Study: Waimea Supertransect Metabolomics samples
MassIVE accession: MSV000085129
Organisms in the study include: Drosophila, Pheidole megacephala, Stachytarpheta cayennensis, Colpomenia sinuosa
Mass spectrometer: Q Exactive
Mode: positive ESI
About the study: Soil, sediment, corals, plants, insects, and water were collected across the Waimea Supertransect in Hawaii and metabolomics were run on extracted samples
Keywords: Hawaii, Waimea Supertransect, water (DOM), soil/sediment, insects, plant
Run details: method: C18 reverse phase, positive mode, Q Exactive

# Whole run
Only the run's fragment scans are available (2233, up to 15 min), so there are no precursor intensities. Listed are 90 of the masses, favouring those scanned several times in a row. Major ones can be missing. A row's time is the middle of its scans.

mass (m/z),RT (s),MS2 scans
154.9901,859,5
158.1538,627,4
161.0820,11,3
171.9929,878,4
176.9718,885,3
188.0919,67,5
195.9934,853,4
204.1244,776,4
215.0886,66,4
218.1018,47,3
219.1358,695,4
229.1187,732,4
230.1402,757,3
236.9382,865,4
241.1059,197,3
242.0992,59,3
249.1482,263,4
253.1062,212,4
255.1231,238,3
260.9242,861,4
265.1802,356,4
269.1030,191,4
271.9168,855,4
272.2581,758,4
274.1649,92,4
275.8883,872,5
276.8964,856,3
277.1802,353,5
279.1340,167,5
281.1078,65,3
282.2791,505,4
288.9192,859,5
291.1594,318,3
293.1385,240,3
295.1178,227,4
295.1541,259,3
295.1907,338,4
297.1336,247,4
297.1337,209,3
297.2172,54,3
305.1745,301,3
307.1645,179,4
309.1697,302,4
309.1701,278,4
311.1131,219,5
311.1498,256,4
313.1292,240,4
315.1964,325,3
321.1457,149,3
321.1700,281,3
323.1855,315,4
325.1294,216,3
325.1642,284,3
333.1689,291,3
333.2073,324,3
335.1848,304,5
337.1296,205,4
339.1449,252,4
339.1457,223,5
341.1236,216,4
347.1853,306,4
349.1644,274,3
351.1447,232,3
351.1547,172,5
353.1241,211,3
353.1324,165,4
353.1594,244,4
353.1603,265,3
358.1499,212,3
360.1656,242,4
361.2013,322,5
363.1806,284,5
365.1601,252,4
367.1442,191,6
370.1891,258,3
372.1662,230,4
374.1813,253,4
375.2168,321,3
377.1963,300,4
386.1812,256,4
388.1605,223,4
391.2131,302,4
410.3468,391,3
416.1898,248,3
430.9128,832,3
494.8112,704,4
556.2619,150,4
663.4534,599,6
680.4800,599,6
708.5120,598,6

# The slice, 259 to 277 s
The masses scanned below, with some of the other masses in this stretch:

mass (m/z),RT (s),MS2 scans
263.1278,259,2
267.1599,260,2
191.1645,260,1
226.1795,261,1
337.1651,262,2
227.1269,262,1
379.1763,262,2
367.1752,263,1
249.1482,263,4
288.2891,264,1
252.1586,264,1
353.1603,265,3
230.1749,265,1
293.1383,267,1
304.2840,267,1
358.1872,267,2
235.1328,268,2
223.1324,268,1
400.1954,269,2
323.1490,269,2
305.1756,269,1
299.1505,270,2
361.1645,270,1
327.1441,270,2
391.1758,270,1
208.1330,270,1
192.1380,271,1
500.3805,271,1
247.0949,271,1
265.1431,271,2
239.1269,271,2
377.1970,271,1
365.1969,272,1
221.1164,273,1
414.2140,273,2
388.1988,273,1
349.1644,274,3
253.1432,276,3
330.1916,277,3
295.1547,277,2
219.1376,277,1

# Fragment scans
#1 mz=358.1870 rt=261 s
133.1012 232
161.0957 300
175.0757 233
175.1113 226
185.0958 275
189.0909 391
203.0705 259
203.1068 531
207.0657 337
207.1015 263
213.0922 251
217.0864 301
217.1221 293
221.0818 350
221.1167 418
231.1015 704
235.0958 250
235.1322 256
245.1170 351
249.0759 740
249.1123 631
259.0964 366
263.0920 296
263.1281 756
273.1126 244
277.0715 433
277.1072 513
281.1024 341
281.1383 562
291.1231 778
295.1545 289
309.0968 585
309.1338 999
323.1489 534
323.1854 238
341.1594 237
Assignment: Ion C17H28NO7+, likely [M+NH4]+ of C17H24O7; structure open. Class: Prenol lipids.
Peak assignments: m/z 341.1594 C17H25O7+; m/z 323.1489 C17H23O6+; m/z 309.1338 C16H21O6+; m/z 295.1545 C16H23O5+; m/z 291.1231 C16H19O5+; m/z 281.1383 C15H21O5+; m/z 281.1024 C14H17O6+; m/z 277.1072 C15H17O5+; m/z 273.1126 C16H17O4+; m/z 263.1281 C15H19O4+; m/z 263.0920 C14H15O5+; m/z 259.0964 C15H15O4+; m/z 249.1123 C14H17O4+; m/z 245.1170 C15H17O3+; m/z 235.1322 C14H19O3+; m/z 231.1015 C14H15O3+; m/z 221.1167 C13H17O3+; m/z 217.1221 C14H17O2+; m/z 213.0922 C14H13O2+; m/z 207.1015 C12H15O3+; m/z 189.0909 C12H13O2+; m/z 185.0958 C13H13O+; m/z 175.1113 C12H15O+; m/z 175.0757 C11H11O2+; m/z 161.0957 C11H13O+; m/z 133.1012 C10H13+

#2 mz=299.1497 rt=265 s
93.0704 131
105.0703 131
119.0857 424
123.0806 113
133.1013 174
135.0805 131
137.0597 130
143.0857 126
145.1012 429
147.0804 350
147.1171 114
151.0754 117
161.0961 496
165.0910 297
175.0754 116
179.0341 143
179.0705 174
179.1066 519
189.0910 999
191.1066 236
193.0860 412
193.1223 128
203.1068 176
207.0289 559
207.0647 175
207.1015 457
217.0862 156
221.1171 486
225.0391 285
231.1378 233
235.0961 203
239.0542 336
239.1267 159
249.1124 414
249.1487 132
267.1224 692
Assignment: Ion C15H23O6+, likely [M+H]+ of C15H22O6; structure open.
Peak assignments: m/z 267.1224 C14H19O5+; m/z 249.1124 C14H17O4+; m/z 235.0961 C13H15O4+; m/z 221.1171 C13H17O3+; m/z 217.0862 C13H13O3+; m/z 207.1015 C12H15O3+; m/z 203.1068 C13H15O2+; m/z 193.1223 C12H17O2+; m/z 193.0860 C11H13O3+; m/z 191.1066 C12H15O2+; m/z 189.0910 C12H13O2+; m/z 179.1066 C11H15O2+; m/z 179.0705 C10H11O3+; m/z 165.0910 C10H13O2+; m/z 161.0961 C11H13O+; m/z 151.0754 C9H11O2+; m/z 147.1171 C11H15+; m/z 147.0804 C10H11O+; m/z 145.1012 C11H13+; m/z 143.0857 C11H11+; m/z 137.0597 C8H9O2+; m/z 135.0805 C9H11O+; m/z 133.1013 C10H13+; m/z 123.0806 C8H11O+; m/z 119.0857 C9H11+; m/z 105.0703 C8H9+; m/z 93.0704 C7H9+

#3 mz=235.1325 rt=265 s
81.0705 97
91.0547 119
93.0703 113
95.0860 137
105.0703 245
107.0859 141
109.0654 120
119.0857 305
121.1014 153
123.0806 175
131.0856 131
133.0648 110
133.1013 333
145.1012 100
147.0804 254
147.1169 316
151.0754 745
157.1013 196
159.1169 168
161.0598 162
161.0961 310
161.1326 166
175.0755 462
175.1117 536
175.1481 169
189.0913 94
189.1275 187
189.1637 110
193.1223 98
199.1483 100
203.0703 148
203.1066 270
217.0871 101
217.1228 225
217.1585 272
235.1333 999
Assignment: The ion is C14H19O3+.
Peak assignments: m/z 235.1333 C14H19O3+ (precursor); m/z 217.1228 C14H17O2+; m/z 203.1066 C13H15O2+; m/z 193.1223 C12H17O2+; m/z 189.1275 C13H17O+; m/z 189.0913 C12H13O2+; m/z 175.1117 C12H15O+; m/z 175.0755 C11H11O2+; m/z 161.1326 C12H17+; m/z 161.0961 C11H13O+; m/z 161.0598 C10H9O2+; m/z 159.1169 C12H15+; m/z 157.1013 C12H13+; m/z 151.0754 C9H11O2+; m/z 147.1169 C11H15+; m/z 147.0804 C10H11O+; m/z 145.1012 C11H13+; m/z 133.1013 C10H13+; m/z 133.0648 C9H9O+; m/z 131.0856 C10H11+; m/z 123.0806 C8H11O+; m/z 121.1014 C9H13+; m/z 119.0857 C9H11+; m/z 109.0654 C7H9O+; m/z 107.0859 C8H11+; m/z 105.0703 C8H9+; m/z 95.0860 C7H11+; m/z 93.0703 C7H9+; m/z 91.0547 C7H7+; m/z 81.0705 C6H9+

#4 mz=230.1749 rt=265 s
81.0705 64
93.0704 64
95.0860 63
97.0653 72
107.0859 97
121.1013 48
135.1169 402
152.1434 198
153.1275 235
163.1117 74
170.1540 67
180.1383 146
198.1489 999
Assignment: Ion C12H24NO3+, likely [M+H]+ of C12H23NO3; structure open. Class: Fatty Acyls.
Peak assignments: m/z 198.1489 C11H20NO2+; m/z 180.1383 C11H18NO+; m/z 170.1540 C10H20NO+; m/z 163.1117 C11H15O+; m/z 153.1275 C10H17O+; m/z 152.1434 C10H18N+; m/z 135.1169 C10H15+; m/z 121.1013 C9H13+; m/z 107.0859 C8H11+; m/z 97.0653 C6H9O+; m/z 95.0860 C7H11+; m/z 93.0704 C7H9+; m/z 81.0705 C6H9+

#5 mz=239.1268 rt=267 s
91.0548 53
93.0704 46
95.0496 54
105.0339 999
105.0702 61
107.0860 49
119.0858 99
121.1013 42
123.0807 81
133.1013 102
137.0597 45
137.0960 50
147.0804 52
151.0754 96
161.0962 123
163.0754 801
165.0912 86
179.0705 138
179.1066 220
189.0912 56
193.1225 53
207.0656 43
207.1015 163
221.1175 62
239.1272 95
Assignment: The ion is C13H19O4+.
Peak assignments: m/z 239.1272 C13H19O4+ (precursor); m/z 221.1175 C13H17O3+; m/z 207.1015 C12H15O3+; m/z 193.1225 C12H17O2+; m/z 189.0912 C12H13O2+; m/z 179.1066 C11H15O2+; m/z 179.0705 C10H11O3+; m/z 165.0912 C10H13O2+; m/z 163.0754 C10H11O2+; m/z 161.0962 C11H13O+; m/z 151.0754 C9H11O2+; m/z 147.0804 C10H11O+; m/z 137.0960 C9H13O+; m/z 137.0597 C8H9O2+; m/z 133.1013 C10H13+; m/z 123.0807 C8H11O+; m/z 121.1013 C9H13+; m/z 119.0858 C9H11+; m/z 107.0860 C8H11+; m/z 105.0702 C8H9+; m/z 105.0339 C7H5O+; m/z 95.0496 C6H7O+; m/z 93.0704 C7H9+; m/z 91.0548 C7H7+

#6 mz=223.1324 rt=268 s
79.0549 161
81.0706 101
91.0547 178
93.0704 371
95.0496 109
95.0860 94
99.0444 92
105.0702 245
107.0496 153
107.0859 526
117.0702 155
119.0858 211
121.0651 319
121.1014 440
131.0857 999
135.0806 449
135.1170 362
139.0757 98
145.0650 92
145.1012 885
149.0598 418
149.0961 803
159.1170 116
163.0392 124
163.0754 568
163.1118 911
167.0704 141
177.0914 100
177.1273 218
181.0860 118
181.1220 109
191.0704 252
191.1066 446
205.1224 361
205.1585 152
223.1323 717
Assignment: The ion is C13H19O3+.
Peak assignments: m/z 223.1323 C13H19O3+ (precursor); m/z 205.1224 C13H17O2+; m/z 191.1066 C12H15O2+; m/z 181.1220 C11H17O2+; m/z 181.0860 C10H13O3+; m/z 177.1273 C12H17O+; m/z 177.0914 C11H13O2+; m/z 167.0704 C9H11O3+; m/z 163.1118 C11H15O+; m/z 163.0754 C10H11O2+; m/z 159.1170 C12H15+; m/z 149.0961 C10H13O+; m/z 149.0598 C9H9O2+; m/z 145.1012 C11H13+; m/z 145.0650 C10H9O+; m/z 139.0757 C8H11O2+; m/z 135.1170 C10H15+; m/z 135.0806 C9H11O+; m/z 131.0857 C10H11+; m/z 121.1014 C9H13+; m/z 121.0651 C8H9O+; m/z 119.0858 C9H11+; m/z 117.0702 C9H9+; m/z 107.0859 C8H11+; m/z 107.0496 C7H7O+; m/z 105.0702 C8H9+; m/z 99.0444 C5H7O2+; m/z 95.0860 C7H11+; m/z 95.0496 C6H7O+; m/z 93.0704 C7H9+; m/z 91.0547 C7H7+; m/z 81.0706 C6H9+; m/z 79.0549 C6H7+

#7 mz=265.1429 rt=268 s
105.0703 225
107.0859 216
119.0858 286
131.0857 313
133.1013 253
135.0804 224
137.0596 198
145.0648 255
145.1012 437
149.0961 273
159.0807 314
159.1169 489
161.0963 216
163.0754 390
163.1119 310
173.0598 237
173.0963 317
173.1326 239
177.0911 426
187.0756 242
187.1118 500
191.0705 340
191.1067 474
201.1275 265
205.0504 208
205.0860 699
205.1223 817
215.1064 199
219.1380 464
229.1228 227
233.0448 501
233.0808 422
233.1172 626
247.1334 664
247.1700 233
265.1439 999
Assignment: The ion is C15H21O4+. A better scan would help confirm this.
Peak assignments: m/z 265.1439 C15H21O4+ (precursor); m/z 247.1334 C15H19O3+; m/z 233.1172 C14H17O3+; m/z 229.1228 C15H17O2+; m/z 219.1380 C14H19O2+; m/z 215.1064 C14H15O2+; m/z 205.1223 C13H17O2+; m/z 205.0860 C12H13O3+; m/z 201.1275 C14H17O+; m/z 191.1067 C12H15O2+; m/z 191.0705 C11H11O3+; m/z 187.1118 C13H15O+; m/z 187.0756 C12H11O2+; m/z 177.0911 C11H13O2+; m/z 173.1326 C13H17+; m/z 173.0963 C12H13O+; m/z 163.1119 C11H15O+; m/z 163.0754 C10H11O2+; m/z 161.0963 C11H13O+; m/z 159.1169 C12H15+; m/z 159.0807 C11H11O+; m/z 149.0961 C10H13O+; m/z 145.1012 C11H13+; m/z 145.0648 C10H9O+; m/z 137.0596 C8H9O2+; m/z 135.0804 C9H11O+; m/z 133.1013 C10H13+; m/z 131.0857 C10H11+; m/z 119.0858 C9H11+; m/z 107.0859 C8H11+; m/z 105.0703 C8H9+

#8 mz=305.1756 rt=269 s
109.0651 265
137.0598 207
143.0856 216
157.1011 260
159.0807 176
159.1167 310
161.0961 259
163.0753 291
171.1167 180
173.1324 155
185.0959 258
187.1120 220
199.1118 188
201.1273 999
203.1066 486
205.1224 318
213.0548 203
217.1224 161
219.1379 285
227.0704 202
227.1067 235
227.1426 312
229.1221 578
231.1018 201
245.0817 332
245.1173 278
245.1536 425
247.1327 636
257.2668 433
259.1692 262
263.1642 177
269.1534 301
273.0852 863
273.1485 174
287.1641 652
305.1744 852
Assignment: The ion is C18H25O4+.
Peak assignments: m/z 305.1744 C18H25O4+ (precursor); m/z 287.1641 C18H23O3+; m/z 273.1485 C17H21O3+; m/z 269.1534 C18H21O2+; m/z 263.1642 C16H23O3+; m/z 259.1692 C17H23O2+; m/z 247.1327 C15H19O3+; m/z 245.1536 C16H21O2+; m/z 245.1173 C15H17O3+; m/z 231.1018 C14H15O3+; m/z 229.1221 C15H17O2+; m/z 227.1426 C16H19O+; m/z 227.1067 C15H15O2+; m/z 219.1379 C14H19O2+; m/z 217.1224 C14H17O2+; m/z 205.1224 C13H17O2+; m/z 203.1066 C13H15O2+; m/z 201.1273 C14H17O+; m/z 199.1118 C14H15O+; m/z 187.1120 C13H15O+; m/z 185.0959 C13H13O+; m/z 173.1324 C13H17+; m/z 171.1167 C13H15+; m/z 163.0753 C10H11O2+; m/z 161.0961 C11H13O+; m/z 159.1167 C12H15+; m/z 159.0807 C11H11O+; m/z 157.1011 C12H13+; m/z 143.0856 C11H11+; m/z 137.0598 C8H9O2+; m/z 109.0651 C7H9O+

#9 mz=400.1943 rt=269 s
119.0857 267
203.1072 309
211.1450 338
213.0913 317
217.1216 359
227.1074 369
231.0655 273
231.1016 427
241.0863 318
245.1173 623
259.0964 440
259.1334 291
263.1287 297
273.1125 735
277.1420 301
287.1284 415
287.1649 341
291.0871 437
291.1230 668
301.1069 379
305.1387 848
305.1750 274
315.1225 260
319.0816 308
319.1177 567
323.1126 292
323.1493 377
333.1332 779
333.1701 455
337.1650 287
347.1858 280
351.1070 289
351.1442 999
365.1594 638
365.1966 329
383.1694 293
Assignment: Ion C19H30NO8+, likely [M+NH4]+ of C19H26O8; structure open.
Peak assignments: m/z 383.1694 C19H27O8+; m/z 365.1594 C19H25O7+; m/z 351.1442 C18H23O7+; m/z 337.1650 C18H25O6+; m/z 333.1332 C18H21O6+; m/z 323.1493 C17H23O6+; m/z 323.1126 C16H19O7+; m/z 319.1177 C17H19O6+; m/z 315.1225 C18H19O5+; m/z 305.1750 C18H25O4+; m/z 305.1387 C17H21O5+; m/z 301.1069 C17H17O5+; m/z 291.1230 C16H19O5+; m/z 287.1649 C18H23O3+; m/z 287.1284 C17H19O4+; m/z 273.1125 C16H17O4+; m/z 263.1287 C15H19O4+; m/z 259.1334 C16H19O3+; m/z 213.0913 C14H13O2+; m/z 203.1072 C13H15O2+; m/z 119.0857 C9H11+

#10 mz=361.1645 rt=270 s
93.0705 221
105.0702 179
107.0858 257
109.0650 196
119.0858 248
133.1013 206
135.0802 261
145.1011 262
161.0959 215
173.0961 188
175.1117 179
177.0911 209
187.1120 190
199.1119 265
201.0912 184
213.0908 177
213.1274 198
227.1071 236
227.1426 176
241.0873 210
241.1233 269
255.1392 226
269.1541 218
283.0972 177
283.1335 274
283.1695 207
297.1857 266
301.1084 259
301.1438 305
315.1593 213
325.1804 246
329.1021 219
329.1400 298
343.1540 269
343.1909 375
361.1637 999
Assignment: Ion C20H25O6+, likely [M+H]+ of C20H24O6; structure open.
Peak assignments: m/z 361.1637 C20H25O6+ (precursor); m/z 343.1540 C20H23O5+; m/z 329.1400 C19H21O5+; m/z 315.1593 C19H23O4+; m/z 301.1438 C18H21O4+; m/z 301.1084 C17H17O5+; m/z 283.1695 C19H23O2+; m/z 283.1335 C18H19O3+; m/z 283.0972 C17H15O4+; m/z 269.1541 C18H21O2+; m/z 255.1392 C17H19O2+; m/z 241.1233 C16H17O2+; m/z 241.0873 C15H13O3+; m/z 227.1426 C16H19O+; m/z 227.1071 C15H15O2+; m/z 213.1274 C15H17O+; m/z 213.0908 C14H13O2+; m/z 201.0912 C13H13O2+; m/z 199.1119 C14H15O+; m/z 187.1120 C13H15O+; m/z 177.0911 C11H13O2+; m/z 175.1117 C12H15O+; m/z 173.0961 C12H13O+; m/z 161.0959 C11H13O+; m/z 145.1011 C11H13+; m/z 135.0802 C9H11O+; m/z 133.1013 C10H13+; m/z 119.0858 C9H11+; m/z 109.0650 C7H9O+; m/z 107.0858 C8H11+; m/z 105.0702 C8H9+; m/z 93.0705 C7H9+

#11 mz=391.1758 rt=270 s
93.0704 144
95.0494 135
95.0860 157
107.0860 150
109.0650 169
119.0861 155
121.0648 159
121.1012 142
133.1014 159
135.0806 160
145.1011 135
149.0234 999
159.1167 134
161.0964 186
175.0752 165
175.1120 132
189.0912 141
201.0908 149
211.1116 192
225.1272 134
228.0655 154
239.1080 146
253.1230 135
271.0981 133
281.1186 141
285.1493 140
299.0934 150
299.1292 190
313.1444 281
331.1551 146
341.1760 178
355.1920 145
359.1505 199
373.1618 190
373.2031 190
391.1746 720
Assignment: Tentatively Salvinorin B, COC(=O)C1CC(O)C(=O)C2C1(C)CCC1C(=O)OC(c3ccoc3)CC12C or a related isomer (C21H26O7, [M+H]+).
Peak assignments: m/z 391.1746 C21H27O7+ (precursor); m/z 359.1505 C20H23O6+; m/z 331.1551 C19H23O5+; m/z 313.1444 C19H21O4+; m/z 299.1292 C18H19O4+; m/z 285.1493 C18H21O3+; m/z 281.1186 C18H17O3+; m/z 271.0981 C16H15O4+; m/z 253.1230 C17H17O2+; m/z 239.1080 C16H15O2+; m/z 225.1272 C16H17O+; m/z 211.1116 C15H15O+; m/z 201.0908 C13H13O2+; m/z 189.0912 C12H13O2+; m/z 175.1120 C12H15O+; m/z 175.0752 C11H11O2+; m/z 161.0964 C11H13O+; m/z 159.1167 C12H15+; m/z 149.0234 C8H5O3+; m/z 145.1011 C11H13+; m/z 135.0806 C9H11O+; m/z 133.1014 C10H13+; m/z 121.1012 C9H13+; m/z 121.0648 C8H9O+; m/z 119.0861 C9H11+; m/z 109.0650 C7H9O+; m/z 107.0860 C8H11+; m/z 95.0860 C7H11+; m/z 95.0494 C6H7O+; m/z 93.0704 C7H9+
Possible structures for C21H26O7 [M+H]+ (probability): Salvinorin B, COC(=O)C1CC(O)C(=O)C2C1(C)CCC1C(=O)OC(c3ccoc3)CC12C 0.39; COC1=CC(O)C2CC3OC(=O)CC4C(C)=C(OC)C(=O)C(C2(C)C1=O)C34C 0.10; C=C1CC23CC1(O)CCC2C12C=COC(O1)C(C)(C(=O)OC)C2C3C(=O)OC 0.07; COC1=CCC2CC3OC(=O)CC4(O)C(C)=C(OC)C(=O)C(C2(C)C1=O)C34C (in silico) 0.05; other 0.39

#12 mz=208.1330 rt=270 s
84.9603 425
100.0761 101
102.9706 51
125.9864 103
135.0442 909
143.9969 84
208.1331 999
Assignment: The ion is C12H18NO2+. Class: Benzene and substituted derivatives.
Peak assignments: m/z 208.1331 C12H18NO2+ (precursor); m/z 135.0442 C8H7O2+; m/z 100.0761 C5H10NO+

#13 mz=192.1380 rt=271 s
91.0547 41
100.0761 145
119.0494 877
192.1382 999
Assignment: C12H17NO, seen as [M+H]+; assigned to DEET, CCN(CC)C(=O)c1cccc(C)c1. Class: Benzene and substituted derivatives.
Peak assignments: m/z 192.1382 C12H18NO+ (precursor); m/z 119.0494 C8H7O+ from *C(=O)c1cccc(C)c1; m/z 100.0761 C5H10NO+ from *C(=O)N(CC)CC; m/z 91.0547 C7H7+ from *c1cccc(C)c1
Possible structures for C12H17NO [M+H]+ (probability): DEET, CCN(CC)C(=O)c1cccc(C)c1 0.94; other 0.06

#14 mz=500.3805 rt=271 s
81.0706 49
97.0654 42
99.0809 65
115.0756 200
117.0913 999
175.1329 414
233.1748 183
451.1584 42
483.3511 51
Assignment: [M+NH4]+ of C24H50O9; best candidate, uncertain: PPG (8), CC(O)COC(C)COC(C)COC(C)COC(C)COC(C)COC(C)COC(C)CO.
Peak assignments: m/z 233.1748 C12H25O4+; m/z 175.1329 C9H19O3+; m/z 117.0913 C6H13O2+; m/z 115.0756 C6H11O2+; m/z 99.0809 C6H11O+; m/z 97.0654 C6H9O+; m/z 81.0706 C6H9+
Possible structures for C24H50O9 [M+NH4]+ (probability): PPG (8), CC(O)COC(C)COC(C)COC(C)COC(C)COC(C)COC(C)COC(C)CO 0.62; OCCCOCCCOCCCOCCCOCCCOCCCOCCCOCCCO 0.05; CC(O)COC(C)COC(C)COC(C)COCC(C)OCC(C)OCC(C)OCC(C)O 0.04; other 0.29

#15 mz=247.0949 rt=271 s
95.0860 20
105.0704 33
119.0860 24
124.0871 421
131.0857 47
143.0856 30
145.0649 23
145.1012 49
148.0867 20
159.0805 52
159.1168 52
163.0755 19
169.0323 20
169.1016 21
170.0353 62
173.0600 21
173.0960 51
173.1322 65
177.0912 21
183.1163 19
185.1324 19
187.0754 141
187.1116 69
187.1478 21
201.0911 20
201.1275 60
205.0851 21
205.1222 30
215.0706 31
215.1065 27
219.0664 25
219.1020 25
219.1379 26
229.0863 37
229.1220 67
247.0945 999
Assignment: Ion C12H16NaO4+, likely [M+Na]+ of C12H16O4; structure open.
Peak assignments: m/z 247.0945 C12H16NaO4+ (precursor); m/z 205.0851 C10H14NaO3+; m/z 187.0754 C12H11O2+; m/z 177.0912 C11H13O2+; m/z 173.0960 C12H13O+; m/z 173.0600 C11H9O2+; m/z 163.0755 C10H11O2+; m/z 159.0805 C11H11O+; m/z 145.1012 C11H13+; m/z 145.0649 C10H9O+; m/z 143.0856 C11H11+; m/z 131.0857 C10H11+; m/z 119.0860 C9H11+; m/z 105.0704 C8H9+; m/z 95.0860 C7H11+

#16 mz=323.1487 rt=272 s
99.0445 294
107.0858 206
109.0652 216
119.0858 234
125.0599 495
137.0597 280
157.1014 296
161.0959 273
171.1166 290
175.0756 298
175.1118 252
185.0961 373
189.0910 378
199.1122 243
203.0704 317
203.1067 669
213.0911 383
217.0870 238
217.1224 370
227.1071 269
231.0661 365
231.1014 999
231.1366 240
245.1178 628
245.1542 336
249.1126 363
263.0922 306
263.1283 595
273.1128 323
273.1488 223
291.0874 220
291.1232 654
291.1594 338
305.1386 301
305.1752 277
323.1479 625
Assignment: Comes out with scan 1, and the two masses fit one molecule, C17H24O7, as [M+NH4]+ there and [M+H-H2O]+ here. The ion is then C17H23O6+.
Peak assignments: m/z 323.1479 C17H23O6+ (precursor); m/z 305.1386 C17H21O5+; m/z 291.1232 C16H19O5+; m/z 273.1128 C16H17O4+; m/z 263.1283 C15H19O4+; m/z 263.0922 C14H15O5+; m/z 249.1126 C14H17O4+; m/z 245.1542 C16H21O2+; m/z 245.1178 C15H17O3+; m/z 231.1014 C14H15O3+; m/z 227.1071 C15H15O2+; m/z 217.1224 C14H17O2+; m/z 217.0870 C13H13O3+; m/z 213.0911 C14H13O2+; m/z 203.1067 C13H15O2+; m/z 203.0704 C12H11O3+; m/z 199.1122 C14H15O+; m/z 189.0910 C12H13O2+; m/z 185.0961 C13H13O+; m/z 175.1118 C12H15O+; m/z 175.0756 C11H11O2+; m/z 171.1166 C13H15+; m/z 161.0959 C11H13O+; m/z 157.1014 C12H13+; m/z 137.0597 C8H9O2+; m/z 125.0599 C7H9O2+; m/z 119.0858 C9H11+; m/z 109.0652 C7H9O+; m/z 107.0858 C8H11+; m/z 99.0445 C5H7O2+

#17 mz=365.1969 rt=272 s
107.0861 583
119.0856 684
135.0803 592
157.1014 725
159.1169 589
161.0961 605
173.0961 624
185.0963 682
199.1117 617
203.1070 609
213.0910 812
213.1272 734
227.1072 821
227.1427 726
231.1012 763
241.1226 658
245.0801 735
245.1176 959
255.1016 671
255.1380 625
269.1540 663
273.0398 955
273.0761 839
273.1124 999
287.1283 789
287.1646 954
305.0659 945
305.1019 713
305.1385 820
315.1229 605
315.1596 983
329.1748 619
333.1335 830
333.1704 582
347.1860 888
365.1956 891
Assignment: The ion is C20H29O6+.
Peak assignments: m/z 365.1956 C20H29O6+ (precursor); m/z 347.1860 C20H27O5+; m/z 333.1704 C19H25O5+; m/z 329.1748 C20H25O4+; m/z 315.1596 C19H23O4+; m/z 305.1385 C17H21O5+; m/z 287.1646 C18H23O3+; m/z 287.1283 C17H19O4+; m/z 269.1540 C18H21O2+; m/z 255.1380 C17H19O2+; m/z 245.1176 C15H17O3+; m/z 231.1012 C14H15O3+; m/z 227.1427 C16H19O+; m/z 213.1272 C15H17O+; m/z 203.1070 C13H15O2+; m/z 199.1117 C14H15O+; m/z 185.0963 C13H13O+; m/z 173.0961 C12H13O+; m/z 161.0961 C11H13O+; m/z 159.1169 C12H15+; m/z 157.1014 C12H13+; m/z 135.0803 C9H11O+; m/z 119.0856 C9H11+; m/z 107.0861 C8H11+

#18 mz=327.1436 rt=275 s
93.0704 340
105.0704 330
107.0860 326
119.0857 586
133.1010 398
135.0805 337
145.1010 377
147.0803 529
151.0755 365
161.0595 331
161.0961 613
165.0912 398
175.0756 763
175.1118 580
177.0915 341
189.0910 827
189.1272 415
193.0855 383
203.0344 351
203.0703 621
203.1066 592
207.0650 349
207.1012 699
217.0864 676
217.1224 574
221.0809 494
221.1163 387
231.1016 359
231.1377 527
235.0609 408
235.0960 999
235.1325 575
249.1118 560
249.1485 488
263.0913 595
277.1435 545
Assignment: Ion C16H23O7+, likely [M+H]+ of C16H22O7; structure open.
Peak assignments: m/z 263.0913 C14H15O5+; m/z 249.1485 C15H21O3+; m/z 249.1118 C14H17O4+; m/z 235.1325 C14H19O3+; m/z 235.0960 C13H15O4+; m/z 231.1377 C15H19O2+; m/z 231.1016 C14H15O3+; m/z 221.0809 C12H13O4+; m/z 217.1224 C14H17O2+; m/z 217.0864 C13H13O3+; m/z 207.1012 C12H15O3+; m/z 207.0650 C11H11O4+; m/z 203.1066 C13H15O2+; m/z 193.0855 C11H13O3+; m/z 189.1272 C13H17O+; m/z 189.0910 C12H13O2+; m/z 177.0915 C11H13O2+; m/z 175.1118 C12H15O+; m/z 175.0756 C11H11O2+; m/z 165.0912 C10H13O2+; m/z 161.0961 C11H13O+; m/z 161.0595 C10H9O2+; m/z 151.0755 C9H11O2+; m/z 147.0803 C10H11O+; m/z 145.1010 C11H13+; m/z 135.0805 C9H11O+; m/z 133.1010 C10H13+; m/z 119.0857 C9H11+; m/z 107.0860 C8H11+; m/z 105.0704 C8H9+; m/z 93.0704 C7H9+

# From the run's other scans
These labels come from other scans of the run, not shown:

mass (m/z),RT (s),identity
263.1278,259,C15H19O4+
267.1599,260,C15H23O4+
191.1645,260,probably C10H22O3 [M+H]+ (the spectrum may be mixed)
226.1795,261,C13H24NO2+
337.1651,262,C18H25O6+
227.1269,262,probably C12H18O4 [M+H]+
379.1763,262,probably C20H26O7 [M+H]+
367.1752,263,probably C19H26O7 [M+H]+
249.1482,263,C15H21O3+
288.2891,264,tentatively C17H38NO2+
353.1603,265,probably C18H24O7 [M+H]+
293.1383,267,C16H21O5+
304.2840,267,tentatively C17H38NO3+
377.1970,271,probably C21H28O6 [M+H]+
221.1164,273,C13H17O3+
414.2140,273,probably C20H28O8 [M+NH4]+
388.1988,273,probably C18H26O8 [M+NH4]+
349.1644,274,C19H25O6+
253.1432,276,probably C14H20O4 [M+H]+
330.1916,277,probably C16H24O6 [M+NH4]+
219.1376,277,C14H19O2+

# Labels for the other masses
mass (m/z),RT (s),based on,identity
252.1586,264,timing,probably [M+Na]+ of the molecule that gives 230.1749 (C12H23NO3)
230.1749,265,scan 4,probably C12H23NO3 [M+H]+
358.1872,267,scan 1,probably C17H24O7 [M+NH4]+
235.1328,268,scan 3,C14H19O3+
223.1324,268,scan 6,C13H19O3+
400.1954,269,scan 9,probably C19H26O8 [M+NH4]+
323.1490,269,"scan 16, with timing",probably [M+H-H2O]+ of the molecule that gives 358.1872 (C17H24O7)
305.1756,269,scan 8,C18H25O4+
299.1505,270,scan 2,probably C15H22O6 [M+H]+
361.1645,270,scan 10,probably C20H24O6 [M+H]+
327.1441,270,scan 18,probably C16H22O7 [M+H]+
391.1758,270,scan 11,"tentatively Salvinorin B or an isomer, C21H26O7 [M+H]+"
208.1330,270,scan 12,C12H18NO2+
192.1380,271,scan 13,"DEET, C12H17NO [M+H]+"
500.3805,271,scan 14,"tentatively PPG (8), C24H50O9 [M+NH4]+, usually a lab contaminant"
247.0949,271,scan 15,probably C12H16O4 [M+Na]+
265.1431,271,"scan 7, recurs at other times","probably C15H21O4+ (perhaps background, or a peak's tail)"
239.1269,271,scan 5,C13H19O4+
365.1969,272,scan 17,C20H29O6+
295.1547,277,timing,probably [M+H-H2O]+ of the molecule that gives 330.1916 (C16H24O6)

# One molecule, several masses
- At 265 s, 2 masses probably come from one molecule, C12H23NO3: 230.1749 [M+H]+ and 252.1586 [M+Na]+.
- At 267 s, 2 masses probably come from one molecule, C17H24O7: 358.1872 [M+NH4]+ and 323.1490 [M+H-H2O]+.
- At 277 s, 2 masses probably come from one molecule, C16H24O6: 330.1916 [M+NH4]+ and 295.1547 [M+H-H2O]+.